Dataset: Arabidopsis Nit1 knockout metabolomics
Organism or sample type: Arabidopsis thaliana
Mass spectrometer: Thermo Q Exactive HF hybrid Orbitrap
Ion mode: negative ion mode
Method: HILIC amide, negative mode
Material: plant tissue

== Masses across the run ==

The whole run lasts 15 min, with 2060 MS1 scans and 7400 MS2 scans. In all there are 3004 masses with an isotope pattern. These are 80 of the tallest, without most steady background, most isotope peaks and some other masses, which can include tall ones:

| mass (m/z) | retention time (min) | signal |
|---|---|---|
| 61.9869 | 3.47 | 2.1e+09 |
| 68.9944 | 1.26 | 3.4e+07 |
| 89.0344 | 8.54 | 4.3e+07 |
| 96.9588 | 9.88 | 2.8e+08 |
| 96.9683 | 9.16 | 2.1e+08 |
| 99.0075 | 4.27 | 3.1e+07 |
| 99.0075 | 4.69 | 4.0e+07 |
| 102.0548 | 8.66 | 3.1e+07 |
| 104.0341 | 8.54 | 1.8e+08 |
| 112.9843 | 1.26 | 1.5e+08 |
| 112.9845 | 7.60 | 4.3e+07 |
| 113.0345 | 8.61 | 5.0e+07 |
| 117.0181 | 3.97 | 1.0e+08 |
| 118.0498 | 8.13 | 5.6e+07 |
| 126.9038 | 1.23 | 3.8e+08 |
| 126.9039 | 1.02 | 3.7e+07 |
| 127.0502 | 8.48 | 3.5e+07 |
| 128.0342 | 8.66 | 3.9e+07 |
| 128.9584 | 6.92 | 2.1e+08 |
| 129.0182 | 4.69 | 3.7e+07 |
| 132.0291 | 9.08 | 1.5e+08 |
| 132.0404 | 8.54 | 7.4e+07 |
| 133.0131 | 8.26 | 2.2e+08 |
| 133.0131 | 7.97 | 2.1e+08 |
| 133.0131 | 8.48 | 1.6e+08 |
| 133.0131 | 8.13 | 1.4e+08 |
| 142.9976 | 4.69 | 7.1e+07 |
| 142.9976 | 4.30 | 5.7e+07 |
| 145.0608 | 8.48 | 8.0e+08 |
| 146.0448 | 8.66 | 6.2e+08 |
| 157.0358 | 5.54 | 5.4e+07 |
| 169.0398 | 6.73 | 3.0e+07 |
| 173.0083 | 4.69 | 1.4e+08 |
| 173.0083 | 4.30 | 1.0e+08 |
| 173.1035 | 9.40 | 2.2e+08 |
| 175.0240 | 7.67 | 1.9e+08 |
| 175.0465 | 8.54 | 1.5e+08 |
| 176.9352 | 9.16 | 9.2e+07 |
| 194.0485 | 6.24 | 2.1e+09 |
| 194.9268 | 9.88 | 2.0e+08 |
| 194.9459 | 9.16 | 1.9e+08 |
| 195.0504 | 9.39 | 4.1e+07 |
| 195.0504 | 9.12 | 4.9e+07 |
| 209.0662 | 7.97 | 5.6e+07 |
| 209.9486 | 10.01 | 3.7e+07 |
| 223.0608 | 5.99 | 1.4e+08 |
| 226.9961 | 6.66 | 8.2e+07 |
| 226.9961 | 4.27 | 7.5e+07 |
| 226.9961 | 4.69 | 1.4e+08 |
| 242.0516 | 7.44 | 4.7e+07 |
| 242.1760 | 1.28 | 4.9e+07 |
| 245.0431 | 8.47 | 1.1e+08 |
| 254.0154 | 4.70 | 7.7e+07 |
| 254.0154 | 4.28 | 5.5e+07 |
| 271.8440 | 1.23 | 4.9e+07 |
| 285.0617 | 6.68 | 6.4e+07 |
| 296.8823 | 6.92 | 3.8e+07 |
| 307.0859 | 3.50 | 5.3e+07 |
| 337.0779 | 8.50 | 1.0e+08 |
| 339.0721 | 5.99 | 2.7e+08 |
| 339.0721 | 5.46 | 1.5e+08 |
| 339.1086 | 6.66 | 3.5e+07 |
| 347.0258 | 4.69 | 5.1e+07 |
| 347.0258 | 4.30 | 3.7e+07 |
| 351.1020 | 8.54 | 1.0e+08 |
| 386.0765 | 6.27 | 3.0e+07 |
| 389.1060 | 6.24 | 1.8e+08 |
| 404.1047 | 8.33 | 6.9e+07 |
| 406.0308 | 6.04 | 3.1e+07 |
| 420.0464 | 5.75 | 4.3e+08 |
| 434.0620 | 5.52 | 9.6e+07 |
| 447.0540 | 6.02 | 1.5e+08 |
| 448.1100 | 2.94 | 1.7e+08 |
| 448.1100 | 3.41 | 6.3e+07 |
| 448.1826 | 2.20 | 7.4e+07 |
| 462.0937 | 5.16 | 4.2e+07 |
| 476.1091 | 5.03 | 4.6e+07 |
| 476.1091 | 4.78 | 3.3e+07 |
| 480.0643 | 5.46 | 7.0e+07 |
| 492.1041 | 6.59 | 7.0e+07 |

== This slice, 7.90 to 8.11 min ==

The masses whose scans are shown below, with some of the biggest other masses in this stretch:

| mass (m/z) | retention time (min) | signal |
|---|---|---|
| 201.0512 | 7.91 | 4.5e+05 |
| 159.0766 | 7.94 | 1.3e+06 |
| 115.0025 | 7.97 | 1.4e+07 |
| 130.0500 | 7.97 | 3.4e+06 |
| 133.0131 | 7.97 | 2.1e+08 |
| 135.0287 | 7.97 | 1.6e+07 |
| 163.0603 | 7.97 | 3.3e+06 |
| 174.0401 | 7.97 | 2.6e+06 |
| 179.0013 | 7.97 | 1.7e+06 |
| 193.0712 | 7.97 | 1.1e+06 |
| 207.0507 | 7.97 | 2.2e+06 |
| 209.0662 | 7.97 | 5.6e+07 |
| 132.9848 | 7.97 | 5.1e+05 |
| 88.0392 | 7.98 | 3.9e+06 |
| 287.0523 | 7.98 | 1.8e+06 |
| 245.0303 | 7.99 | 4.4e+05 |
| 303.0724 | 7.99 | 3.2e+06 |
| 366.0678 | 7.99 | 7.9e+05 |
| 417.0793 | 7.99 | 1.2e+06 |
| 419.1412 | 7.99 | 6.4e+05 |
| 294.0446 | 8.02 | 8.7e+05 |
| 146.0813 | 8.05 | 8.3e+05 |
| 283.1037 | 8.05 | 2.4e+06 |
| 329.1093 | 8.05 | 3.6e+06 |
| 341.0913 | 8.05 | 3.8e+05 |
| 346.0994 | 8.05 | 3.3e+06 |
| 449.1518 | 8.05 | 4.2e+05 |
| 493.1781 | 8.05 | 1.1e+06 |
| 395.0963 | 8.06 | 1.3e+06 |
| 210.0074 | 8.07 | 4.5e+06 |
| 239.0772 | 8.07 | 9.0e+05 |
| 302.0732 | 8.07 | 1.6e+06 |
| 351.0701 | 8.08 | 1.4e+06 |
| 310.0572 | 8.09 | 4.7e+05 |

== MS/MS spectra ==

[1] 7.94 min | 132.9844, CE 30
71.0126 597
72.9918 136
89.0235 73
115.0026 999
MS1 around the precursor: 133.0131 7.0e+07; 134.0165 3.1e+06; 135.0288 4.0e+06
By mass alone: 72.9918 C2HO3-, 71.0126 C3H3O2-. The spectrum may be mixed.

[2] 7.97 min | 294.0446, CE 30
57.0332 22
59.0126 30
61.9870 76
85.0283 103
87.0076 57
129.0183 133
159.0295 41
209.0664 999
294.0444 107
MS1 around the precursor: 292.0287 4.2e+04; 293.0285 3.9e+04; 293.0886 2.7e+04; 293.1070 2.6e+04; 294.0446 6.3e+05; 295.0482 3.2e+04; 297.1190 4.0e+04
Tentative formulas, best first: C13H12NO5S- 0.63. The first would be C13H13NO5S as [M-H]-. Assuming C13H12NO5S-: fragment formulas: 159.0295 C6H7O5-, 129.0183 C5H5O4-, 87.0076 C3H3O3-, 85.0283 C4H5O2-.

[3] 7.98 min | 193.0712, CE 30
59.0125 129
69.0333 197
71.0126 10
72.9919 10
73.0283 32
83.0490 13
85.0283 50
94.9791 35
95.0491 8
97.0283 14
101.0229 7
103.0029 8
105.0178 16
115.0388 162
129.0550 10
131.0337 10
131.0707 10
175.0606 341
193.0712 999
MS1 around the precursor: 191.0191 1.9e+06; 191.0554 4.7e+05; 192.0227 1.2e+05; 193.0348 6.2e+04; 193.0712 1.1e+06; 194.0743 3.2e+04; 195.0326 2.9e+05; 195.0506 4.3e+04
Best ion formula, uncertain: C7H13O6-.
Possible structures for C7H14O6 [M-H]- (probability):
  2,4,6,7-tetrahydroxyheptanoic acid, O=C(O)C(O)CC(O)CC(O)CO: 0.28
  3,5,6,7-tetrahydroxyheptanoic acid, O=C(O)CC(O)CC(O)C(O)CO: 0.09
  4,5,6,7-tetrahydroxyheptanoic acid, O=C(O)CCC(O)C(O)C(O)CO: 0.08
  2,5,6,7-tetrahydroxyheptanoic acid, O=C(O)C(O)CCC(O)C(O)CO: 0.06
  2,3,4,6-tetrahydroxy-5-methylhexanoic acid, CC(CO)C(O)C(O)C(O)C(=O)O: 0.03
  something else: 0.46
Peak assignments:
  m/z 59.0125 C2H3O2-
  m/z 69.0333 C4H5O-
  m/z 73.0283 C3H5O2-
  m/z 85.0283 C4H5O2-
  m/z 97.0283 C5H5O2-
  m/z 105.0178 C3H5O4- loss of C4H8O2
  m/z 115.0388 C5H7O3- loss of C2H6O3
  m/z 175.0606 C7H11O5- loss of H2O
  m/z 193.0712 precursor

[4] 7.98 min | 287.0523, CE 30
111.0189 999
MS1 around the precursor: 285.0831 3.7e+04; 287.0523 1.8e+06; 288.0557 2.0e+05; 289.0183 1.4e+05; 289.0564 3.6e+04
Best ion formula, uncertain: C10H11N2O8-.
Peak assignments:
  m/z 111.0189 C4H3N2O2-

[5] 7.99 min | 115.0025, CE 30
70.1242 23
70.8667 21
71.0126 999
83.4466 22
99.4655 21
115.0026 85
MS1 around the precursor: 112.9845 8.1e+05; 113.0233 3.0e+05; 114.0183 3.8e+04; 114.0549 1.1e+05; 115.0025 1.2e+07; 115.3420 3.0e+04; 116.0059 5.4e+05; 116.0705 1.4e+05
Ion C4H3O4-, likely [M-H]- of C4H4O4; structure open. A better scan would help confirm this.
Possible structures for C4H4O4 [M-H]- (probability):
  Fumaric acid, O=C(O)C=CC(=O)O: 0.33
  2-oxooxetane-3-carboxylic acid, O=C(O)C1COC1=O: 0.05
  3-hydroxy-4-oxobut-2-enoic acid, O=CC(O)=CC(=O)O: 0.03
  something else: 0.59
Peak assignments:
  m/z 71.0126 C3H3O2- loss of CO2
  m/z 115.0026 precursor

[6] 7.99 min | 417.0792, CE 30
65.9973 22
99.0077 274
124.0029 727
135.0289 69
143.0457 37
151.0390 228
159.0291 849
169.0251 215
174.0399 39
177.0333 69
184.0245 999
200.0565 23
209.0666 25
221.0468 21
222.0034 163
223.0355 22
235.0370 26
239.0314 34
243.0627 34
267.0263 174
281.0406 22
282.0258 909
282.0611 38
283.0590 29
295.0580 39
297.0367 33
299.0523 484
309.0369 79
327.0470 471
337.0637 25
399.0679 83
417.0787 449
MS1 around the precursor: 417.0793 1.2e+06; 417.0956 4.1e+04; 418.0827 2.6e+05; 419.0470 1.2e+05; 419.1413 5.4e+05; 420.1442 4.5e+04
Tentative formulas, best first: C15H17N2O12- 0.59. The first would be C15H18N2O12 as [M-H]-. Assuming C15H17N2O12-: fragment formulas: 399.0679 C15H15N2O11-, 327.0470 C12H11N2O9-, 309.0369 C12H9N2O8-, 299.0523 C11H11N2O8-, 267.0263 C10H7N2O7-, 184.0245 C7H6NO5-, 169.0251 C6H5N2O4-, 159.0291 C6H7O5-, 151.0390 C8H7O3-, 135.0289 C4H7O5-, 99.0077 C4H3O3-.

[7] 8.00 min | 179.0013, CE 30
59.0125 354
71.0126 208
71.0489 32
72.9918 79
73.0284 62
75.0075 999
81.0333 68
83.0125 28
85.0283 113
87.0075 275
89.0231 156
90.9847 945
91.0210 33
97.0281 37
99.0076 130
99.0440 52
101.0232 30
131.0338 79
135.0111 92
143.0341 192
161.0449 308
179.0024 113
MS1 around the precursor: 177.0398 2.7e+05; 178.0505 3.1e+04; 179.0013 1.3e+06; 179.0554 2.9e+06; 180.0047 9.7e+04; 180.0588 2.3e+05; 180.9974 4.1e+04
Tentative formulas, best first: C5H7O5S- 0.86. The first would be C5H8O5S as [M-H]-. Assuming C5H7O5S-: peaks explained: 135.0111 C4H7O3S-, 131.0338 C5H7O4-, 99.0440 C5H7O2-, 99.0076 C4H3O3-, 90.9847 C2H3O2S-, 89.0231 C3H5O3-, 87.0075 C3H3O3-, 85.0283 C4H5O2-, 81.0333 C5H5O-, 75.0075 C2H3O3-, 73.0284 C3H5O2-, 72.9918 C2HO3-, 71.0126 C3H3O2-, 59.0125 C2H3O2-. The spectrum may be mixed.

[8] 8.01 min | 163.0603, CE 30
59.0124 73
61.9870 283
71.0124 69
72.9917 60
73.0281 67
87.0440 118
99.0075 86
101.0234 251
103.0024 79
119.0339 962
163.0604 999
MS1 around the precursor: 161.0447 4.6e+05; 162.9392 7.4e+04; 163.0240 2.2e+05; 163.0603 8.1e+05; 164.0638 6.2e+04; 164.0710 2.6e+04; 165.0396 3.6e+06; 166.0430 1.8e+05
Best ion formula, uncertain: C6H11O5-.
Peak assignments:
  m/z 59.0124 C2H3O2-
  m/z 71.0124 C3H3O2- loss of C3H8O3
  m/z 72.9917 C2HO3- loss of C4H10O2
  m/z 73.0281 C3H5O2- loss of C3H6O3
  m/z 87.0440 C4H7O2- loss of C2H4O3
  m/z 99.0075 C4H3O3-
  m/z 101.0234 C4H5O3- loss of C2H6O2
  m/z 103.0024 C3H3O4- loss of C3H8O
  m/z 119.0339 C4H7O4- loss of C2H4O
  m/z 163.0604 precursor

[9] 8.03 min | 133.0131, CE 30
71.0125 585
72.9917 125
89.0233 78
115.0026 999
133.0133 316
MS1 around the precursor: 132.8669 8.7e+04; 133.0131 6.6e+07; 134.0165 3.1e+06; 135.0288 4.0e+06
The ion is C4H5O5-.
Peak assignments:
  m/z 71.0125 C3H3O2- loss of CH2O3
  m/z 72.9917 C2HO3- loss of C2H4O2
  m/z 89.0233 C3H5O3- loss of CO2
  m/z 115.0026 C4H3O4- loss of H2O
  m/z 133.0133 precursor

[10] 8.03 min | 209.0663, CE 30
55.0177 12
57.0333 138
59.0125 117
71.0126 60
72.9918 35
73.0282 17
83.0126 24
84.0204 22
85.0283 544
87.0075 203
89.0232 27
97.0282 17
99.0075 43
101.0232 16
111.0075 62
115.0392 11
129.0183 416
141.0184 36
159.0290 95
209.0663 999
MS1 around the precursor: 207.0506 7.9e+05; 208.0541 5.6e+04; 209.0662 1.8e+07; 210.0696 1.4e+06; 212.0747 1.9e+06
Ion C7H13O7-, likely [M-H]- of C7H14O7; structure open.
Possible structures for C7H14O7 [M-H]- (probability):
  2,4,5,6-tetrahydroxy-3-methoxyhexanoic acid, COC(C(O)C(=O)O)C(O)C(O)CO (in silico): 0.12
  COC(CO)C(O)C(O)C(O)C(=O)O (in silico): 0.03
  something else: 0.85
Peak assignments:
  m/z 57.0333 C3H5O-
  m/z 59.0125 C2H3O2-
  m/z 71.0126 C3H3O2-
  m/z 72.9918 C2HO3-
  m/z 83.0126 C4H3O2-
  m/z 85.0283 C4H5O2-
  m/z 87.0075 C3H3O3-
  m/z 89.0232 C3H5O3-
  m/z 99.0075 C4H3O3-
  m/z 111.0075 C5H3O3-
  m/z 129.0183 C5H5O4-
  m/z 141.0184 C6H5O4-
  m/z 159.0290 C6H7O5-
  m/z 209.0663 precursor

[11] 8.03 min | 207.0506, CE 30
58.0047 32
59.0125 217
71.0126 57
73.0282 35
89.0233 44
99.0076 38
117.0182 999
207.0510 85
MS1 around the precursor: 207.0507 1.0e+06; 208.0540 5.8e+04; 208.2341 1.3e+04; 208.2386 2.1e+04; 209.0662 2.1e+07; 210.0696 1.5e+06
The ion is C7H11O7-.
Peak assignments:
  m/z 59.0125 C2H3O2-
  m/z 71.0126 C3H3O2-
  m/z 89.0233 C3H5O3-
  m/z 117.0182 C4H5O4- loss of C3H6O3
  m/z 207.0510 precursor

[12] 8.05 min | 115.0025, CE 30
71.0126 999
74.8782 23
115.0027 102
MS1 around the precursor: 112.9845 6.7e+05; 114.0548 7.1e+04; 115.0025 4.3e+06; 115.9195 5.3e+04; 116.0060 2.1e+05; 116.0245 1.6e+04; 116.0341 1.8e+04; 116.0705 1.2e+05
Comes out with scan 9, which has this ion among its fragments, so it may be a piece formed before the scan. Without that clue: Ion C4H3O4-, likely [M-H]- of C4H4O4; structure open. A better scan would help confirm this.
Possible structures for C4H4O4 [M-H]- (probability):
  Fumaric acid, O=C(O)C=CC(=O)O: 0.33
  3-hydroxy-4-oxobut-2-enoic acid, O=CC(O)=CC(=O)O: 0.03
  something else: 0.64
Peak assignments:
  m/z 71.0126 C3H3O2- loss of CO2
  m/z 115.0027 precursor

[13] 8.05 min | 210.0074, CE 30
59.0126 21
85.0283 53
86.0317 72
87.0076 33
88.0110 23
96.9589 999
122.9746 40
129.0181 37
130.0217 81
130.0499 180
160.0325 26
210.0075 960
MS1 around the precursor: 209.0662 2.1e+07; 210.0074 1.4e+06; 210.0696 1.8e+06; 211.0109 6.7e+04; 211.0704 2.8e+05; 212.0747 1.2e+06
Ion C5H8NO6S-, likely [M-H]- of C5H9NO6S; structure open. The spectrum may be mixed.
Peak assignments:
  m/z 85.0283 C4H5O2-
  m/z 96.9589 HO4S-
  m/z 130.0499 C5H8NO3- loss of SO3
  m/z 210.0075 precursor

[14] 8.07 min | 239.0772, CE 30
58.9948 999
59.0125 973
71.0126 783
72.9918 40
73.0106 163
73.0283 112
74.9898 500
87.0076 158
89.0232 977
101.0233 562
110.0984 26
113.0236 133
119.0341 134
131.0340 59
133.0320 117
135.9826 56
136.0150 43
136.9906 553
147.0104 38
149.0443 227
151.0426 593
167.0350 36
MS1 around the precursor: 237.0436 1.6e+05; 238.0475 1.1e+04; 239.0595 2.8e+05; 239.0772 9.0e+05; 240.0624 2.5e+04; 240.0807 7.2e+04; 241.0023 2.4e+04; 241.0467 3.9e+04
Best ion formula, uncertain: C8H15O8-.
Peak assignments:
  m/z 59.0125 C2H3O2-
  m/z 71.0126 C3H3O2-
  m/z 73.0283 C3H5O2-
  m/z 87.0076 C3H3O3-
  m/z 89.0232 C3H5O3-
  m/z 101.0233 C4H5O3-
  m/z 113.0236 C5H5O3-
  m/z 119.0341 C4H7O4-
  m/z 131.0340 C5H7O4-
  m/z 149.0443 C5H9O5- loss of C3H6O3

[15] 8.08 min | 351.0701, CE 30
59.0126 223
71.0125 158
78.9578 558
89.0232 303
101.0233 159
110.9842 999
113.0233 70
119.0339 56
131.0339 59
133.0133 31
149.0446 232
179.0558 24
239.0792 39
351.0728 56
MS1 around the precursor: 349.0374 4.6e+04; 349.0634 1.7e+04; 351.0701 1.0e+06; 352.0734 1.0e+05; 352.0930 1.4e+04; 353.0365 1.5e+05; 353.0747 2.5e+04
Tentative formulas, best first: C9H20O12P- 0.50; C10H16N4O8P- 0.47. By mass alone: 89.0232 C3H5O3-, 71.0125 C3H3O2-, 59.0126 C2H3O2-.

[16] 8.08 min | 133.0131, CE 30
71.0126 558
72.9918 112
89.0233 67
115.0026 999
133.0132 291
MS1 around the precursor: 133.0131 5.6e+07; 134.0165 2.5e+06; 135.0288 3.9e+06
The ion is C4H5O5-.
Peak assignments:
  m/z 71.0126 C3H3O2- loss of CH2O3
  m/z 72.9918 C2HO3- loss of C2H4O2
  m/z 89.0233 C3H5O3- loss of CO2
  m/z 115.0026 C4H3O4- loss of H2O
  m/z 133.0132 precursor

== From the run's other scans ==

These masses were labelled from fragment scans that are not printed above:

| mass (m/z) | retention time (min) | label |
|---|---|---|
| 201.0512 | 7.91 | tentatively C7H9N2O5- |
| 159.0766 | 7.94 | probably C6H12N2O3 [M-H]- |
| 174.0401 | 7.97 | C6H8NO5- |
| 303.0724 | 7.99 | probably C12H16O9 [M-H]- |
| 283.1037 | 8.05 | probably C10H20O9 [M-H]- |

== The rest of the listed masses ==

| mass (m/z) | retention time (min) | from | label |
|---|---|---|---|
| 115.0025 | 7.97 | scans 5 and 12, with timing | C4H3O4-, probably an in-source fragment of the molecule that gives 133.0131 (C4H5O5-) |
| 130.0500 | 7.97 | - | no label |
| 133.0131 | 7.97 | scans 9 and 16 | C4H5O5- |
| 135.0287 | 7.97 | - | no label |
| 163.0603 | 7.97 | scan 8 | tentatively C6H11O5- |
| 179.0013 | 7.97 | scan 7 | no label |
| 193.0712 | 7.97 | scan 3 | tentatively C7H13O6- |
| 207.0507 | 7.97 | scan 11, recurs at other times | C7H11O7- (perhaps background, or a peak's tail) |
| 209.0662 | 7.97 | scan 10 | probably C7H14O7 [M-H]- |
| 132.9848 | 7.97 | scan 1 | no label |
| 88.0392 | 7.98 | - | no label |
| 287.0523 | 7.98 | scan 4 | tentatively C10H11N2O8- |
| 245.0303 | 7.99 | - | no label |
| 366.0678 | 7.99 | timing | probably [M+NO3]- of the molecule that gives 303.0724 (C12H16O9) |
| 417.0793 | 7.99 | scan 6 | no label |
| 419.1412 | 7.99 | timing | probably [2M-H]- of the molecule that gives 209.0662 (C7H14O7) |
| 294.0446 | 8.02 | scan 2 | no label |
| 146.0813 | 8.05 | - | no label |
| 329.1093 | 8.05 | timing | probably [M+HCOO]- of the molecule that gives 283.1037 (C10H20O9) |
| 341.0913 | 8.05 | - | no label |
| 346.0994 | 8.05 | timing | probably [M+NO3]- of the molecule that gives 283.1037 (C10H20O9) |
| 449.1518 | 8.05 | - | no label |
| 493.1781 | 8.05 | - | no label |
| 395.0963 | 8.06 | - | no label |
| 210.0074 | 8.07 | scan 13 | probably C5H9NO6S [M-H]- (the spectrum may be mixed) |
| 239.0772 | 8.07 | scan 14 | tentatively C8H15O8- |
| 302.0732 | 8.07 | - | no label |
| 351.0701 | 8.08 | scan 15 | no label |
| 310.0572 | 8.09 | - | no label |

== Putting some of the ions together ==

- At 7.97 min, 2 masses probably come from one molecule, C7H14O7: 209.0662 [M-H]- and 419.1412 [2M-H]-.
- At 7.99 min, 2 masses probably come from one molecule, C12H16O9: 303.0724 [M-H]- and 366.0678 [M+NO3]-.
- At 8.05 min, 3 masses probably come from one molecule, C10H20O9: 283.1037 [M-H]-, 329.1093 [M+HCOO]- and 346.0994 [M+NO3]-.